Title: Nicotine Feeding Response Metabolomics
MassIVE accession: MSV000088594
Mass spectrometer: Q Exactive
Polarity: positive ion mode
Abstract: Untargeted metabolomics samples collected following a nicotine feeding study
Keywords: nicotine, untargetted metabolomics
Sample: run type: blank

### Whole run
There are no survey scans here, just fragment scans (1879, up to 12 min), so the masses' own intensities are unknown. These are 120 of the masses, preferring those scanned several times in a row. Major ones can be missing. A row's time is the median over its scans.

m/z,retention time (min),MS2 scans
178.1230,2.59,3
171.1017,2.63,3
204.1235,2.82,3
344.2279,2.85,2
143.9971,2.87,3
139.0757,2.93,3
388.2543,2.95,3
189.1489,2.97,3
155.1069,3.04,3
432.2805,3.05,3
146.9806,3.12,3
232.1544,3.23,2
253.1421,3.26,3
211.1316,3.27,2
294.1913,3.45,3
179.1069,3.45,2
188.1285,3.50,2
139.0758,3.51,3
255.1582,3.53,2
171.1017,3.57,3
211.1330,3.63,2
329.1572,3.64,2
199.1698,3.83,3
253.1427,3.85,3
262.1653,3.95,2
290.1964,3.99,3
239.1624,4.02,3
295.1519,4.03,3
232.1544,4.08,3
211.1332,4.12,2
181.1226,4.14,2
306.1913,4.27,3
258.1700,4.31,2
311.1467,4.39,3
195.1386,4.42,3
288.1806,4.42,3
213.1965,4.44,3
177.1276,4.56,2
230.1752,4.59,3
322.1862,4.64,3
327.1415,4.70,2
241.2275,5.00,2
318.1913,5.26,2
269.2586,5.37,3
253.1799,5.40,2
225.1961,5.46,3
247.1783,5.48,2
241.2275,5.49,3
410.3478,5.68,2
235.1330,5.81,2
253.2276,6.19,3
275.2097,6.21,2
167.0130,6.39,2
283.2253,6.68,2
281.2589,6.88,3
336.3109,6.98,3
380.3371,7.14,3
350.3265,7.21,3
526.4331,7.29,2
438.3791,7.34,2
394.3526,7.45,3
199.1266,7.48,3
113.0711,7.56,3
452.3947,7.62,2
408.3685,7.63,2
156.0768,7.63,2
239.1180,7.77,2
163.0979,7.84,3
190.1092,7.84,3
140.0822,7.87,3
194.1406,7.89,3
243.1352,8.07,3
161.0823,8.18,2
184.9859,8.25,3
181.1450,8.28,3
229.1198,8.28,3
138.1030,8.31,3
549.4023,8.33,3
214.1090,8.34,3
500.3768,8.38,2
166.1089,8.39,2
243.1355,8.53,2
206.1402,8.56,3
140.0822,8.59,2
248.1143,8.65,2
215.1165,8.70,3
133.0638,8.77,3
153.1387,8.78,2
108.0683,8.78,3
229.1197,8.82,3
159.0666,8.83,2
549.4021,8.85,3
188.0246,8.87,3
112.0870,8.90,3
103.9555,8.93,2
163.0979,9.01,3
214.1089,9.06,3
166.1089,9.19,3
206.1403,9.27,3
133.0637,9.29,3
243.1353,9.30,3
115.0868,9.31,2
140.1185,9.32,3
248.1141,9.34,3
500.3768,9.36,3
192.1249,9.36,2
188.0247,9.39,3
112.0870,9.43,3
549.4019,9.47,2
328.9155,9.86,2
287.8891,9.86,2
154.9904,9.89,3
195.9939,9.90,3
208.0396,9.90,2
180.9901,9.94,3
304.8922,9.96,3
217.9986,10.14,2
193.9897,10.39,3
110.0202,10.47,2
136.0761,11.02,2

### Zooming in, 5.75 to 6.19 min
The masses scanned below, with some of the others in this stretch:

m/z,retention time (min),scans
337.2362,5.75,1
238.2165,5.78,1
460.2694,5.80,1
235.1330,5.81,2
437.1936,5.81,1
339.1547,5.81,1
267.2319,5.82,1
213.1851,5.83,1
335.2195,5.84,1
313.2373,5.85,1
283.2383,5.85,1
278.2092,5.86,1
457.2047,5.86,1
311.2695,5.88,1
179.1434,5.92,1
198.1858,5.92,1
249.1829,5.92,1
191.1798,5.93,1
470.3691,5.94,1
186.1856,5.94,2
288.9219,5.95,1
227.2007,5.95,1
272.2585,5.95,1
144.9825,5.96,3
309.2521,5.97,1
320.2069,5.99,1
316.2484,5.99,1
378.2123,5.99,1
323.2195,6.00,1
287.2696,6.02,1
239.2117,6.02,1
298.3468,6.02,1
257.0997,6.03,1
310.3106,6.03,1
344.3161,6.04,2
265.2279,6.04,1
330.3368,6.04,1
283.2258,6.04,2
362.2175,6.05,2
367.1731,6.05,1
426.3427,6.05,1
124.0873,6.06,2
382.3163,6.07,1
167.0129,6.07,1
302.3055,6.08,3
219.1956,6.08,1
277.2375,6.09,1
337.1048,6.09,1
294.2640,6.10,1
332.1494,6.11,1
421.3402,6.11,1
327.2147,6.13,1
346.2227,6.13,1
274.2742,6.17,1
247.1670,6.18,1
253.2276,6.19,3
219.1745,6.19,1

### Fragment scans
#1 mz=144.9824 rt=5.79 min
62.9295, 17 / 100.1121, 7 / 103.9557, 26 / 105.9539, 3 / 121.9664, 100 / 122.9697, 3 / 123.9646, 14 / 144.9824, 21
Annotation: Likely inorganic or metal-containing ion.

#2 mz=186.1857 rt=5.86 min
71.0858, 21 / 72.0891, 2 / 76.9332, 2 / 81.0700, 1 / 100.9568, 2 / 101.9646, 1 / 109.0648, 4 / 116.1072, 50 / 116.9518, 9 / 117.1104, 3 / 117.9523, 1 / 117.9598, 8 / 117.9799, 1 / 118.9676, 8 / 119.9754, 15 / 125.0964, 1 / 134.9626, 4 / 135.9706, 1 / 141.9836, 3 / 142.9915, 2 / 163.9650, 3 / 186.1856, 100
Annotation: C11H24NO+; most likely C11H23NO as [M+H]+. No structure assigned.
Annotated peaks:
- m/z 71.0858 C5H11+
- m/z 116.1072 C6H14NO+ (C5H10 lost)
- m/z 186.1856 C11H24NO+ (precursor)
Chance of each structure for C11H23NO [M+H]+:
- CCC(C)CNC(=O)C(C)C(C)C (in silico): 9%
- 2,3-dimethyl-N-(3-methylbutyl)butanamide, CC(C)CCNC(=O)C(C)C(C)C: 3%
- N-[(2S)-2-methylbutyl]hexanamide, CCCCCC(=O)NCC(C)CC: 3%
- something else: 85%

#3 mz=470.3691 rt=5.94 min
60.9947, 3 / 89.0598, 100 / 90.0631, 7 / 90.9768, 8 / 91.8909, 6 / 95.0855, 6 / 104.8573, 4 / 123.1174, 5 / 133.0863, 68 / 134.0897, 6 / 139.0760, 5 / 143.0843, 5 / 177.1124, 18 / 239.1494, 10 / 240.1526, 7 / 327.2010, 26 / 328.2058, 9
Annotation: C23H52NO8+; most likely C23H48O8 as [M+NH4]+. No structure assigned. Likely class: Organooxygen compounds.
Annotated peaks:
- m/z 89.0598 C4H9O2+
- m/z 95.0855 C7H11+
- m/z 123.1174 C9H15+
- m/z 133.0863 C6H13O3+
- m/z 139.0760 C8H11O2+
- m/z 177.1124 C8H17O4+
- m/z 239.1494 C10H23O6+
- m/z 327.2010 C14H31O8+

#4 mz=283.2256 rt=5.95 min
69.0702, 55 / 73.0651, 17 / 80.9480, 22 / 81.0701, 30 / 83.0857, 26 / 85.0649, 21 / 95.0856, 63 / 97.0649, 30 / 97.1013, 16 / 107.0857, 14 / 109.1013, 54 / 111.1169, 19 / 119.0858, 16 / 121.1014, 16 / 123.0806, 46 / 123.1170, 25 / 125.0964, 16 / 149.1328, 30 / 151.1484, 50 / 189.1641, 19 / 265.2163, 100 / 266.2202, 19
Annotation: C17H31O3+; most likely C17H30O3 as [M+H]+. No structure assigned.
Annotated peaks:
- m/z 69.0702 C5H9+
- m/z 73.0651 C4H9O+
- m/z 81.0701 C6H9+
- m/z 83.0857 C6H11+
- m/z 85.0649 C5H9O+
- m/z 95.0856 C7H11+
- m/z 97.0649 C6H9O+
- m/z 97.1013 C7H13+
- m/z 107.0857 C8H11+
- m/z 109.1013 C8H13+
- m/z 111.1169 C8H15+
- m/z 119.0858 C9H11+
- m/z 121.1014 C9H13+
- m/z 123.1170 C9H15+
- m/z 125.0964 C8H13O+
- m/z 149.1328 C11H17+
- m/z 151.1484 C11H19+
- m/z 189.1641 C14H21+
- m/z 265.2163 C17H29O2+ (H2O lost)

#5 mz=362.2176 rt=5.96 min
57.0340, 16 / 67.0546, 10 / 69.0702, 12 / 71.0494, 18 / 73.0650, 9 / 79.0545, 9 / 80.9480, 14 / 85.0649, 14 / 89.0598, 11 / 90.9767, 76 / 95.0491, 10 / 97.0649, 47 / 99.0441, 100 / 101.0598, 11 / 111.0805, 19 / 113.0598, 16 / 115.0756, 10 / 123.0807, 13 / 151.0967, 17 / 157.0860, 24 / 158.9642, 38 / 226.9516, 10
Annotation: C17H32NO7+; most likely C17H28O7 as [M+NH4]+. No structure assigned.
Annotated peaks:
- m/z 57.0340 C3H5O+
- m/z 67.0546 C5H7+
- m/z 69.0702 C5H9+
- m/z 71.0494 C4H7O+
- m/z 73.0650 C4H9O+
- m/z 79.0545 C6H7+
- m/z 85.0649 C5H9O+
- m/z 89.0598 C4H9O2+
- m/z 95.0491 C6H7O+
- m/z 97.0649 C6H9O+
- m/z 99.0441 C5H7O2+
- m/z 101.0598 C5H9O2+
- m/z 111.0805 C7H11O+
- m/z 113.0598 C6H9O2+
- m/z 115.0756 C6H11O2+
- m/z 151.0967 C6H15O4+
- m/z 157.0860 C8H13O3+

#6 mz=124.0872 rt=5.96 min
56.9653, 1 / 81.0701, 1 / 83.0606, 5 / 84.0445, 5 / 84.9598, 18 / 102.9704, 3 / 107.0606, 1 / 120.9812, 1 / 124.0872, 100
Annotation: Best ion formula, uncertain: C6H10N3+. The call may need more than this one scan.

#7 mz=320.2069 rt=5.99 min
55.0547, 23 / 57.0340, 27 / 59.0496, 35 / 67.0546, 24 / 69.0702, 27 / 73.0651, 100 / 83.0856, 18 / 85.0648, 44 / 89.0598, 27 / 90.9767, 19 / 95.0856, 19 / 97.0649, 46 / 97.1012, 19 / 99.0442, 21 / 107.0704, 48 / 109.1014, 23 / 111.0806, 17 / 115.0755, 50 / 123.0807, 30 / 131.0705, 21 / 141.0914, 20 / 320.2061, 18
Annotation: C15H30NO6+; most likely C15H26O6 as [M+NH4]+. No structure assigned.
Annotated peaks:
- m/z 55.0547 C4H7+
- m/z 57.0340 C3H5O+
- m/z 59.0496 C3H7O+
- m/z 67.0546 C5H7+
- m/z 69.0702 C5H9+
- m/z 73.0651 C4H9O+
- m/z 83.0856 C6H11+
- m/z 85.0648 C5H9O+
- m/z 89.0598 C4H9O2+
- m/z 95.0856 C7H11+
- m/z 97.0649 C6H9O+
- m/z 97.1012 C7H13+
- m/z 99.0442 C5H7O2+
- m/z 107.0704 C4H11O3+
- m/z 109.1014 C8H13+
- m/z 111.0806 C7H11O+
- m/z 115.0755 C6H11O2+
- m/z 131.0705 C6H11O3+
- m/z 141.0914 C8H13O2+
- m/z 320.2061 C15H30NO6+ (precursor)

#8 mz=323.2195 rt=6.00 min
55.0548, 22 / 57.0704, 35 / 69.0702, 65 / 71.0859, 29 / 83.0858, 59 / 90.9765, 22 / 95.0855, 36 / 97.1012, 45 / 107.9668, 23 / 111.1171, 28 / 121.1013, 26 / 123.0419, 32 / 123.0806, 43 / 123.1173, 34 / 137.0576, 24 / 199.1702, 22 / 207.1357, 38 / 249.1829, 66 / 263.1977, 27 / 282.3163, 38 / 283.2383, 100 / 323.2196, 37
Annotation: Mass differences fit C2H4O2 to 263.1977. By mass alone: 123.1173 C9H15+, 121.1013 C9H13+, 111.1171 C8H15+, 97.1012 C7H13+, 95.0855 C7H11+, 83.0858 C6H11+, 71.0859 C5H11+, 69.0702 C5H9+, 57.0704 C4H9+, 55.0548 C4H7+.

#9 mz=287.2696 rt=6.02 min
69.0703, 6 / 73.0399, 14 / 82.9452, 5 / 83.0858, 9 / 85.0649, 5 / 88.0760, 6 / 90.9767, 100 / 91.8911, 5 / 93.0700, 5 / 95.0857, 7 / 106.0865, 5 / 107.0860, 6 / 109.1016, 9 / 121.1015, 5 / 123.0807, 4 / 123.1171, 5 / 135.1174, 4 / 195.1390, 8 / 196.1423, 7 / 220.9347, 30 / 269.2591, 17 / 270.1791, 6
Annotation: Ion formula C16H35N2O2+; adduct and structure open. This ion alone may not settle the call. Some main peaks are unassigned, so the spectrum may be mixed.

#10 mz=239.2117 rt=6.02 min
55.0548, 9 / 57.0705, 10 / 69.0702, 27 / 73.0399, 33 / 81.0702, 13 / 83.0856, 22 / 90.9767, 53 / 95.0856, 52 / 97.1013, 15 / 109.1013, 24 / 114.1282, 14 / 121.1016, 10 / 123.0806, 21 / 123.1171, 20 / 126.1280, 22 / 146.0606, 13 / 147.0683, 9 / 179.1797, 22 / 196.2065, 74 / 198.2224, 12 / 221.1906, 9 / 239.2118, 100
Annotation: Mass differences fit HNCO to 196.2065. By mass alone: 126.1280 C8H16N+, 123.1171 C9H15+, 121.1016 C9H13+, 114.1282 C7H16N+, 109.1013 C8H13+, 97.1013 C7H13+, 95.0856 C7H11+, 83.0856 C6H11+, 81.0702 C6H9+, 73.0399 C2H5N2O+, 69.0702 C5H9+, 57.0705 C4H9+, 55.0548 C4H7+.

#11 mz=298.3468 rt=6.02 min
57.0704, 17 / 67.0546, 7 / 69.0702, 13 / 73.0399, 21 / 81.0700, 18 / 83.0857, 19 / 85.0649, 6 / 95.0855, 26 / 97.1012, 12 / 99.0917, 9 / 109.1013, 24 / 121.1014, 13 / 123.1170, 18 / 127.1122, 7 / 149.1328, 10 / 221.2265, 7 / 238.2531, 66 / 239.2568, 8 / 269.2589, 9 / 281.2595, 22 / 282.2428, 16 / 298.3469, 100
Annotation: Best ion formula, uncertain: C20H44N+.

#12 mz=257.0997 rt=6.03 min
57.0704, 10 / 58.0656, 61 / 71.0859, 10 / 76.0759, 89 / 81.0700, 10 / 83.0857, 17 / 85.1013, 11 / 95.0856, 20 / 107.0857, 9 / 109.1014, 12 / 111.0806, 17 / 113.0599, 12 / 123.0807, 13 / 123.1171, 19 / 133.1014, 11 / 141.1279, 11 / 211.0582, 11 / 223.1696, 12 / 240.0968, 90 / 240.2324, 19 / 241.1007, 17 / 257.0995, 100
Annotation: Mass differences fit C2H6O to 211.0582. By mass alone: 133.1014 C10H13+, 113.0599 C6H9O2+, 111.0806 C7H11O+, 107.0857 C8H11+, 95.0856 C7H11+, 85.1013 C6H13+, 83.0857 C6H11+, 81.0700 C6H9+, 76.0759 C3H10NO+, 71.0859 C5H11+, 58.0656 C3H8N+, 57.0704 C4H9+.

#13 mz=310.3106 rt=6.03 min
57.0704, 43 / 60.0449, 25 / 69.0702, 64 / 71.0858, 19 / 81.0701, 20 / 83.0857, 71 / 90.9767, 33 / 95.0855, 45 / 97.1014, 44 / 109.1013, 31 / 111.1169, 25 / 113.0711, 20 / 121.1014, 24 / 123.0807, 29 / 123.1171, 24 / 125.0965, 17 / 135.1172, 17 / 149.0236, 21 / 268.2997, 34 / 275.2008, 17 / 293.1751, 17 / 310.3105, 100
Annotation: Tentatively the lipid FA 20:1 amide (C20H39NO, [M+H]+).
Annotated peaks:
- m/z 57.0704 C4H9+
- m/z 60.0449 C2H6NO+
- m/z 69.0702 C5H9+
- m/z 71.0858 C5H11+
- m/z 81.0701 C6H9+
- m/z 83.0857 C6H11+
- m/z 95.0855 C7H11+
- m/z 97.1014 C7H13+
- m/z 109.1013 C8H13+
- m/z 111.1169 C8H15+
- m/z 121.1014 C9H13+
- m/z 123.1171 C9H15+
- m/z 125.0965 C8H13O+
- m/z 135.1172 C10H15+
- m/z 268.2997 C18H38N+ (C2H2O lost)
- m/z 310.3105 C20H40NO+ (precursor)

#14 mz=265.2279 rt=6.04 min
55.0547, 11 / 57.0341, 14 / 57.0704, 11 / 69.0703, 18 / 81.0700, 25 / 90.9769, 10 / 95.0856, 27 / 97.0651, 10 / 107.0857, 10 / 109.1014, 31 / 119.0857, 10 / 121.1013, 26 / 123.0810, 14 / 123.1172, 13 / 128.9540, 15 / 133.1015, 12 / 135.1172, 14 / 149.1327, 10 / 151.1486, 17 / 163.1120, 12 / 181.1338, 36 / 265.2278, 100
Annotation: Candidate ion formulas, none certain: C16H29N2O+, score 0.58. Top candidate: [M+H]+ of C16H28N2O. Under C16H29N2O+: assigned ions: 181.1338 C10H17N2O+, 163.1120 C11H15O+, 151.1486 C11H19+, 149.1327 C11H17+, 135.1172 C10H15+, 133.1015 C10H13+, 123.1172 C9H15+, 121.1013 C9H13+, 119.0857 C9H11+, 109.1014 C8H13+, 107.0857 C8H11+, 97.0651 C6H9O+, 95.0856 C7H11+, 81.0700 C6H9+, 69.0703 C5H9+, 57.0704 C4H9+, 57.0341 C3H5O+, 55.0547 C4H7+.

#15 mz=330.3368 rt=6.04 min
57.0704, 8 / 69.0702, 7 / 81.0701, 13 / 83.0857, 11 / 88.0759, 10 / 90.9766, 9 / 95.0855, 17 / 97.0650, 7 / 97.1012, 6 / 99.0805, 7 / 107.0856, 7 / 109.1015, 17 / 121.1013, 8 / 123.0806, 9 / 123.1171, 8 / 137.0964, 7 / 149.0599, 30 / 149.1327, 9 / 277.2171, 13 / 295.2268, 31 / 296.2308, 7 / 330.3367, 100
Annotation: Ion formula C20H44NO2+; adduct and structure open.
Annotated peaks:
- m/z 57.0704 C4H9+
- m/z 69.0702 C5H9+
- m/z 81.0701 C6H9+
- m/z 83.0857 C6H11+
- m/z 95.0855 C7H11+
- m/z 97.0650 C6H9O+
- m/z 97.1012 C7H13+
- m/z 99.0805 C6H11O+
- m/z 107.0856 C8H11+
- m/z 109.1015 C8H13+
- m/z 121.1013 C9H13+
- m/z 123.1171 C9H15+
- m/z 149.1327 C11H17+
- m/z 330.3367 C20H44NO2+ (precursor)

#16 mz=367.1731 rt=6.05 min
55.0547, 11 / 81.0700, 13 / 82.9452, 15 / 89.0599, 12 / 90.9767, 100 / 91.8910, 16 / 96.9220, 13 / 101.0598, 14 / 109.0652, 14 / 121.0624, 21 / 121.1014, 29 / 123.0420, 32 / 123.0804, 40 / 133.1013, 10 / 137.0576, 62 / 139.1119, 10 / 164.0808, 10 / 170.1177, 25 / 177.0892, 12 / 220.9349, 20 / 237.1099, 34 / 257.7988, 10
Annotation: Elutes with scan 5, and the two masses fit one molecule, C17H28O7, as [M+NH4]+ there and [M+Na]+ here. That would make the ion C17H28NaO7+.
Annotated peaks:
- m/z 55.0547 C4H7+
- m/z 81.0700 C6H9+
- m/z 89.0599 C4H9O2+
- m/z 101.0598 C5H9O2+
- m/z 109.0652 C7H9O+
- m/z 121.0624 C6H10NaO+
- m/z 121.1014 C9H13+
- m/z 123.0420 C5H8NaO2+
- m/z 133.1013 C10H13+
- m/z 137.0576 C6H10NaO2+
- m/z 139.1119 C9H15O+
- m/z 177.0892 C9H14NaO2+
- m/z 237.1099 C11H18NaO4+

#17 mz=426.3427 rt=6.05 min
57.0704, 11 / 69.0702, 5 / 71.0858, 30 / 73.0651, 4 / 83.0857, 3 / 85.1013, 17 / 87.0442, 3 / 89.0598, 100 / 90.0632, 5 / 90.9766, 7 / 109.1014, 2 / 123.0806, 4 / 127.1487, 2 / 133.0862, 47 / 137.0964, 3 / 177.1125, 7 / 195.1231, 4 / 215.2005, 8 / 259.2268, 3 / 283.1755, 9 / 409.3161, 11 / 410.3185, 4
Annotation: Tentatively CCCCCCCCCOCCOCCOCCOCCOCCOCCO or a related isomer (C21H44O7, [M+NH4]+). Likely class: Organooxygen compounds.
Annotated peaks:
- m/z 57.0704 C4H9+
- m/z 69.0702 C5H9+
- m/z 71.0858 C5H11+
- m/z 85.1013 C6H13+
- m/z 89.0598 C4H9O2+
- m/z 133.0862 C6H13O3+
- m/z 177.1125 C8H17O4+
- m/z 215.2005 C13H27O2+
- m/z 283.1755 C12H27O7+
- m/z 409.3161 C21H45O7+ (NH3 lost)
Chance of each structure for C21H44O7 [M+NH4]+:
- CCCCCCCCCOCCOCCOCCOCCOCCOCCO: 37%
- CC(C)CCCCCCOCCOCCOCCOCCOCCOCCO (in silico): 4%
- something else: 59%

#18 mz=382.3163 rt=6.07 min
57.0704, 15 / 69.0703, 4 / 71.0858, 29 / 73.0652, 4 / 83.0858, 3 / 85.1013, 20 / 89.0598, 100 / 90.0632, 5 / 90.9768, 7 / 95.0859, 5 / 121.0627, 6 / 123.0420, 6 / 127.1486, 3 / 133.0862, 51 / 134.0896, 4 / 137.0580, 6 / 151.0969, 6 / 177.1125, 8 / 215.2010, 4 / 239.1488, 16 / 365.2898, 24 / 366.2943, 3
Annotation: Tentatively 3,6,9,12,15-Pentaoxatetracosan-1-ol, CCCCCCCCCOCCOCCOCCOCCOCCO or a related isomer (C19H40O6, [M+NH4]+). Likely class: Organooxygen compounds.
Annotated peaks:
- m/z 57.0704 C4H9+
- m/z 69.0703 C5H9+
- m/z 71.0858 C5H11+
- m/z 85.1013 C6H13+
- m/z 89.0598 C4H9O2+
- m/z 95.0859 C7H11+
- m/z 133.0862 C6H13O3+
- m/z 151.0969 C6H15O4+
- m/z 177.1125 C8H17O4+
- m/z 239.1488 C10H23O6+
- m/z 365.2898 C19H41O6+ (NH3 lost)
Chance of each structure for C19H40O6 [M+NH4]+:
- 3,6,9,12,15-Pentaoxatetracosan-1-ol, CCCCCCCCCOCCOCCOCCOCCOCCO: 37%
- CCC(C)CCCCCOCCOCCOCCOCCOCCO: 7%
- CCCCCCC(C)COCCOCCOCCOCCOCCO: 7%
- CCCC(C)CCCCOCCOCCOCCOCCOCCO: 5%
- CCCCCC(C)CCOCCOCCOCCOCCOCCO: 5%
- something else: 39%

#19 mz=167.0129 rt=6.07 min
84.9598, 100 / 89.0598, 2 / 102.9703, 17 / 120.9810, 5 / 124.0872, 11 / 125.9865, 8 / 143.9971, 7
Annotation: Likely inorganic or metal-containing ion.

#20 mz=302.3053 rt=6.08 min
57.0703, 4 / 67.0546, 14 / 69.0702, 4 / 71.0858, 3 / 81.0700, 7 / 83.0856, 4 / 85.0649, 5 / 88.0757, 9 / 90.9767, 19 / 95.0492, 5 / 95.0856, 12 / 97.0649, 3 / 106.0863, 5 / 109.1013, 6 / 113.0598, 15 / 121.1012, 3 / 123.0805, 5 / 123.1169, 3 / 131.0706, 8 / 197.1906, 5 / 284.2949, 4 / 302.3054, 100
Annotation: Best ion formula, uncertain: C18H40NO2+.
Annotated peaks:
- m/z 57.0703 C4H9+
- m/z 67.0546 C5H7+
- m/z 69.0702 C5H9+
- m/z 71.0858 C5H11+
- m/z 81.0700 C6H9+
- m/z 83.0856 C6H11+
- m/z 85.0649 C5H9O+
- m/z 88.0757 C4H10NO+
- m/z 95.0856 C7H11+
- m/z 97.0649 C6H9O+
- m/z 106.0863 C4H12NO2+
- m/z 109.1013 C8H13+
- m/z 121.1012 C9H13+
- m/z 123.1169 C9H15+
- m/z 284.2949 C18H38NO+ (H2O lost)
- m/z 302.3054 C18H40NO2+ (precursor)

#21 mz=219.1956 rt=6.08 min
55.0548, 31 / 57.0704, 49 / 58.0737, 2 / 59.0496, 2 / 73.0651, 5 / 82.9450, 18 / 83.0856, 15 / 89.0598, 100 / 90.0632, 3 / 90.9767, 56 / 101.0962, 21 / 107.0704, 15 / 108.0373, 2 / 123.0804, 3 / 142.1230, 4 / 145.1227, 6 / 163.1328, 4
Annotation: Tentatively 1-[2-(2-butoxyethoxy)ethoxy]butane, CCCCOCCOCCOCCCC (C12H26O3, [M+H]+). Likely class: Organooxygen compounds.
Annotated peaks:
- m/z 55.0548 C4H7+
- m/z 57.0704 C4H9+
- m/z 73.0651 C4H9O+
- m/z 83.0856 C6H11+
- m/z 101.0962 C6H13O+
- m/z 107.0704 C4H11O3+
- m/z 145.1227 C8H17O2+ (C4H10O lost)
- m/z 163.1328 C8H19O3+ (C4H8 lost)
Chance of each structure for C12H26O3 [M+H]+:
- 1-[2-(2-butoxyethoxy)ethoxy]butane, CCCCOCCOCCOCCCC: 50%
- something else: 50%

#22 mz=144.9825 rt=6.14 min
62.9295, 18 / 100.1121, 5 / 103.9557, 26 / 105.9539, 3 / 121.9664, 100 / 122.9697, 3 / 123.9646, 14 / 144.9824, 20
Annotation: Likely inorganic or metal-containing ion.

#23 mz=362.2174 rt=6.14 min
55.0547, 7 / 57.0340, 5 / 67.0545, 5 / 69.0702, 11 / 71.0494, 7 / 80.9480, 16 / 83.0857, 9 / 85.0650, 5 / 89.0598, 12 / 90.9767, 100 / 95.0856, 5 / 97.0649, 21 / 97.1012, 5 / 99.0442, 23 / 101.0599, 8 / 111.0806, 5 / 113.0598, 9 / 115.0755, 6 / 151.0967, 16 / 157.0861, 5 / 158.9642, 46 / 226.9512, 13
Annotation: Best ion formula, uncertain: C17H32NO7+. This scan alone may not settle the call. Some main peaks are unassigned, so the spectrum may be mixed.

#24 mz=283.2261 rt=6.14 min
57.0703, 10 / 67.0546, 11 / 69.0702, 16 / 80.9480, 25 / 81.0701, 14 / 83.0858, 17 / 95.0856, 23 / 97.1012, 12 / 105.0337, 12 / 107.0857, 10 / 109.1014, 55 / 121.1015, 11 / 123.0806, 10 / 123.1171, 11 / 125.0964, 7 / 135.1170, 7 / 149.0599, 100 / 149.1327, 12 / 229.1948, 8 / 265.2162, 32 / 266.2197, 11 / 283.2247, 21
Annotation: C17H31O3+; most likely C17H30O3 as [M+H]+. No structure assigned.
Annotated peaks:
- m/z 57.0703 C4H9+
- m/z 67.0546 C5H7+
- m/z 69.0702 C5H9+
- m/z 81.0701 C6H9+
- m/z 83.0858 C6H11+
- m/z 95.0856 C7H11+
- m/z 97.1012 C7H13+
- m/z 105.0337 C7H5O+
- m/z 107.0857 C8H11+
- m/z 109.1014 C8H13+
- m/z 121.1015 C9H13+
- m/z 123.1171 C9H15+
- m/z 125.0964 C8H13O+
- m/z 135.1170 C10H15+
- m/z 149.1327 C11H17+
- m/z 229.1948 C17H25+ (3 H2O lost)
- m/z 265.2162 C17H29O2+ (H2O lost)
- m/z 283.2247 C17H31O3+ (precursor)

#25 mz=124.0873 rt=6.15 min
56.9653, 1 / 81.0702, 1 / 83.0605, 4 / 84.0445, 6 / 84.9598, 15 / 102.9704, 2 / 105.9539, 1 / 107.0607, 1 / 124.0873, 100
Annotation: Best ion formula, uncertain: C6H10N3+. The call may need more than this one scan.

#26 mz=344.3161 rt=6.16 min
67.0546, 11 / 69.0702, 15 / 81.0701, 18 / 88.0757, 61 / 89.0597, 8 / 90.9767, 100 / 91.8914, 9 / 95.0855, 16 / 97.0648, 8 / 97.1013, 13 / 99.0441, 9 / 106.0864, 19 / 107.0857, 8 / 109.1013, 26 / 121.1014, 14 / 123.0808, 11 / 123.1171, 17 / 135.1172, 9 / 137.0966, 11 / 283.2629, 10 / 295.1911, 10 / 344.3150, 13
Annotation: Best ion formula, uncertain: C20H42NO3+.
Annotated peaks:
- m/z 67.0546 C5H7+
- m/z 69.0702 C5H9+
- m/z 81.0701 C6H9+
- m/z 88.0757 C4H10NO+
- m/z 95.0855 C7H11+
- m/z 97.0648 C6H9O+
- m/z 97.1013 C7H13+
- m/z 99.0441 C5H7O2+
- m/z 106.0864 C4H12NO2+
- m/z 107.0857 C8H11+
- m/z 109.1013 C8H13+
- m/z 121.1014 C9H13+
- m/z 123.1171 C9H15+
- m/z 135.1172 C10H15+
- m/z 137.0966 C9H13O+
- m/z 283.2629 C18H35O2+ (C2H7NO lost)
- m/z 344.3150 C20H42NO3+ (precursor)

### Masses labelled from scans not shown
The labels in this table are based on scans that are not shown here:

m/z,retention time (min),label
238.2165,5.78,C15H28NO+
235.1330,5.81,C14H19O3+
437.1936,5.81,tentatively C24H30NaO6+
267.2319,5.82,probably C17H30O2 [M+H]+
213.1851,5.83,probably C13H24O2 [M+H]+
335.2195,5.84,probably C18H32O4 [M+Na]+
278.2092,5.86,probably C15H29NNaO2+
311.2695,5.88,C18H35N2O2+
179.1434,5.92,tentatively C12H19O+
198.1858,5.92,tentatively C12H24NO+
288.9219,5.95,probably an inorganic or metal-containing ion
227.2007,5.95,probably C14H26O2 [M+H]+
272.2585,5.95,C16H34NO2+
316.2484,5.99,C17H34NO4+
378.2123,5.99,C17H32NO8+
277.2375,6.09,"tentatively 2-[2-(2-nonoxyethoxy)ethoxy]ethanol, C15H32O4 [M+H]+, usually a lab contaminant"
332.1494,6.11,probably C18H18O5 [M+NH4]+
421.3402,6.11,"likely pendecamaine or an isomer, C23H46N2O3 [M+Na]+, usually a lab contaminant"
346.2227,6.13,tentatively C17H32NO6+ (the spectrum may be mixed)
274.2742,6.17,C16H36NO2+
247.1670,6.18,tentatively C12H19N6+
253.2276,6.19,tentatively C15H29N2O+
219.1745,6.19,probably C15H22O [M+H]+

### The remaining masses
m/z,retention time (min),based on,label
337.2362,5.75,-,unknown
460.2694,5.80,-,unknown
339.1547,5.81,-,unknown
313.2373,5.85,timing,probably [M+H]+ of the molecule that gives 335.2195 (C18H32O4)
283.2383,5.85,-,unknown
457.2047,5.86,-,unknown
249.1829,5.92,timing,probably [M+Na]+ of the molecule that gives 227.2007 (C14H26O2)
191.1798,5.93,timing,probably [M+H-2H2O]+ of the molecule that gives 227.2007 (C14H26O2)
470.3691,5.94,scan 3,probably C23H48O8 [M+NH4]+
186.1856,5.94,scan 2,probably C11H23NO [M+H]+
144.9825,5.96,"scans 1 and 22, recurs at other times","probably an inorganic or metal-containing ion (perhaps background, or a peak's tail)"
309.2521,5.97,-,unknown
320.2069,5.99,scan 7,probably C15H26O6 [M+NH4]+
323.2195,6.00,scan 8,unknown
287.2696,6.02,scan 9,probably C16H35N2O2+ (the spectrum may be mixed)
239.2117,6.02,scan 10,unknown
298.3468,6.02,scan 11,tentatively C20H44N+
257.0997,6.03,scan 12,unknown
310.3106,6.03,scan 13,"tentatively FA 20:1 amide, C20H39NO [M+H]+"
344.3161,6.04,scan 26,tentatively C20H42NO3+
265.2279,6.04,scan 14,unknown
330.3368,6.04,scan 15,C20H44NO2+
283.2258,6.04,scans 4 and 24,probably C17H30O3 [M+H]+
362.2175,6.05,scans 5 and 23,probably C17H28O7 [M+NH4]+
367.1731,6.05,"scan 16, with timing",probably [M+Na]+ of the molecule that gives 362.2175 (C17H28O7)
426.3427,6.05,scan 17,"tentatively CCCCCCCCCOCCOCCOCCOCCOCCOCCO or an isomer, C21H44O7 [M+NH4]+, usually a lab contaminant"
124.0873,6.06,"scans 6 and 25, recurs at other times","tentatively C6H10N3+ (perhaps background, or a peak's tail)"
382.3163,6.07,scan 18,"tentatively 3,6,9,12,15-Pentaoxatetracosan-1-ol or an isomer, C19H40O6 [M+NH4]+, usually a lab contaminant"
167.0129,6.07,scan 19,probably an inorganic or metal-containing ion
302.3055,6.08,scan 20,tentatively C18H40NO2+
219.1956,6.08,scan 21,"tentatively 1-[2-(2-butoxyethoxy)ethoxy]butane, C12H26O3 [M+H]+, usually a lab contaminant"
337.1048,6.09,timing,probably [M+Na]+ of the molecule that gives 332.1494 (C18H18O5)
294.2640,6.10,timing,"probably [M+NH4]+ of the molecule that gives 277.2375 (tentatively 2-[2-(2-nonoxyethoxy)ethoxy]ethanol), usually a lab contaminant"
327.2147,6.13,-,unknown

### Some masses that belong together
- At 5.84 min, 2 masses probably come from one molecule, C18H32O4: 335.2195 [M+Na]+ and 313.2373 [M+H]+.
- At 5.95 min, 3 masses probably come from one molecule, C14H26O2: 227.2007 [M+H]+, 249.1829 [M+Na]+ and 191.1798 [M+H-2H2O]+.
- At 6.05 min, 2 masses probably come from one molecule, C17H28O7: 362.2175 [M+NH4]+ and 367.1731 [M+Na]+.
- At 6.09 min, 2 masses probably come from one molecule, tentatively 2-[2-(2-nonoxyethoxy)ethoxy]ethanol (C15H32O4), usually a lab contaminant: 277.2375 [M+H]+ and 294.2640 [M+NH4]+.
- At 6.11 min, 2 masses probably come from one molecule, C18H18O5: 332.1494 [M+NH4]+ and 337.1048 [M+Na]+.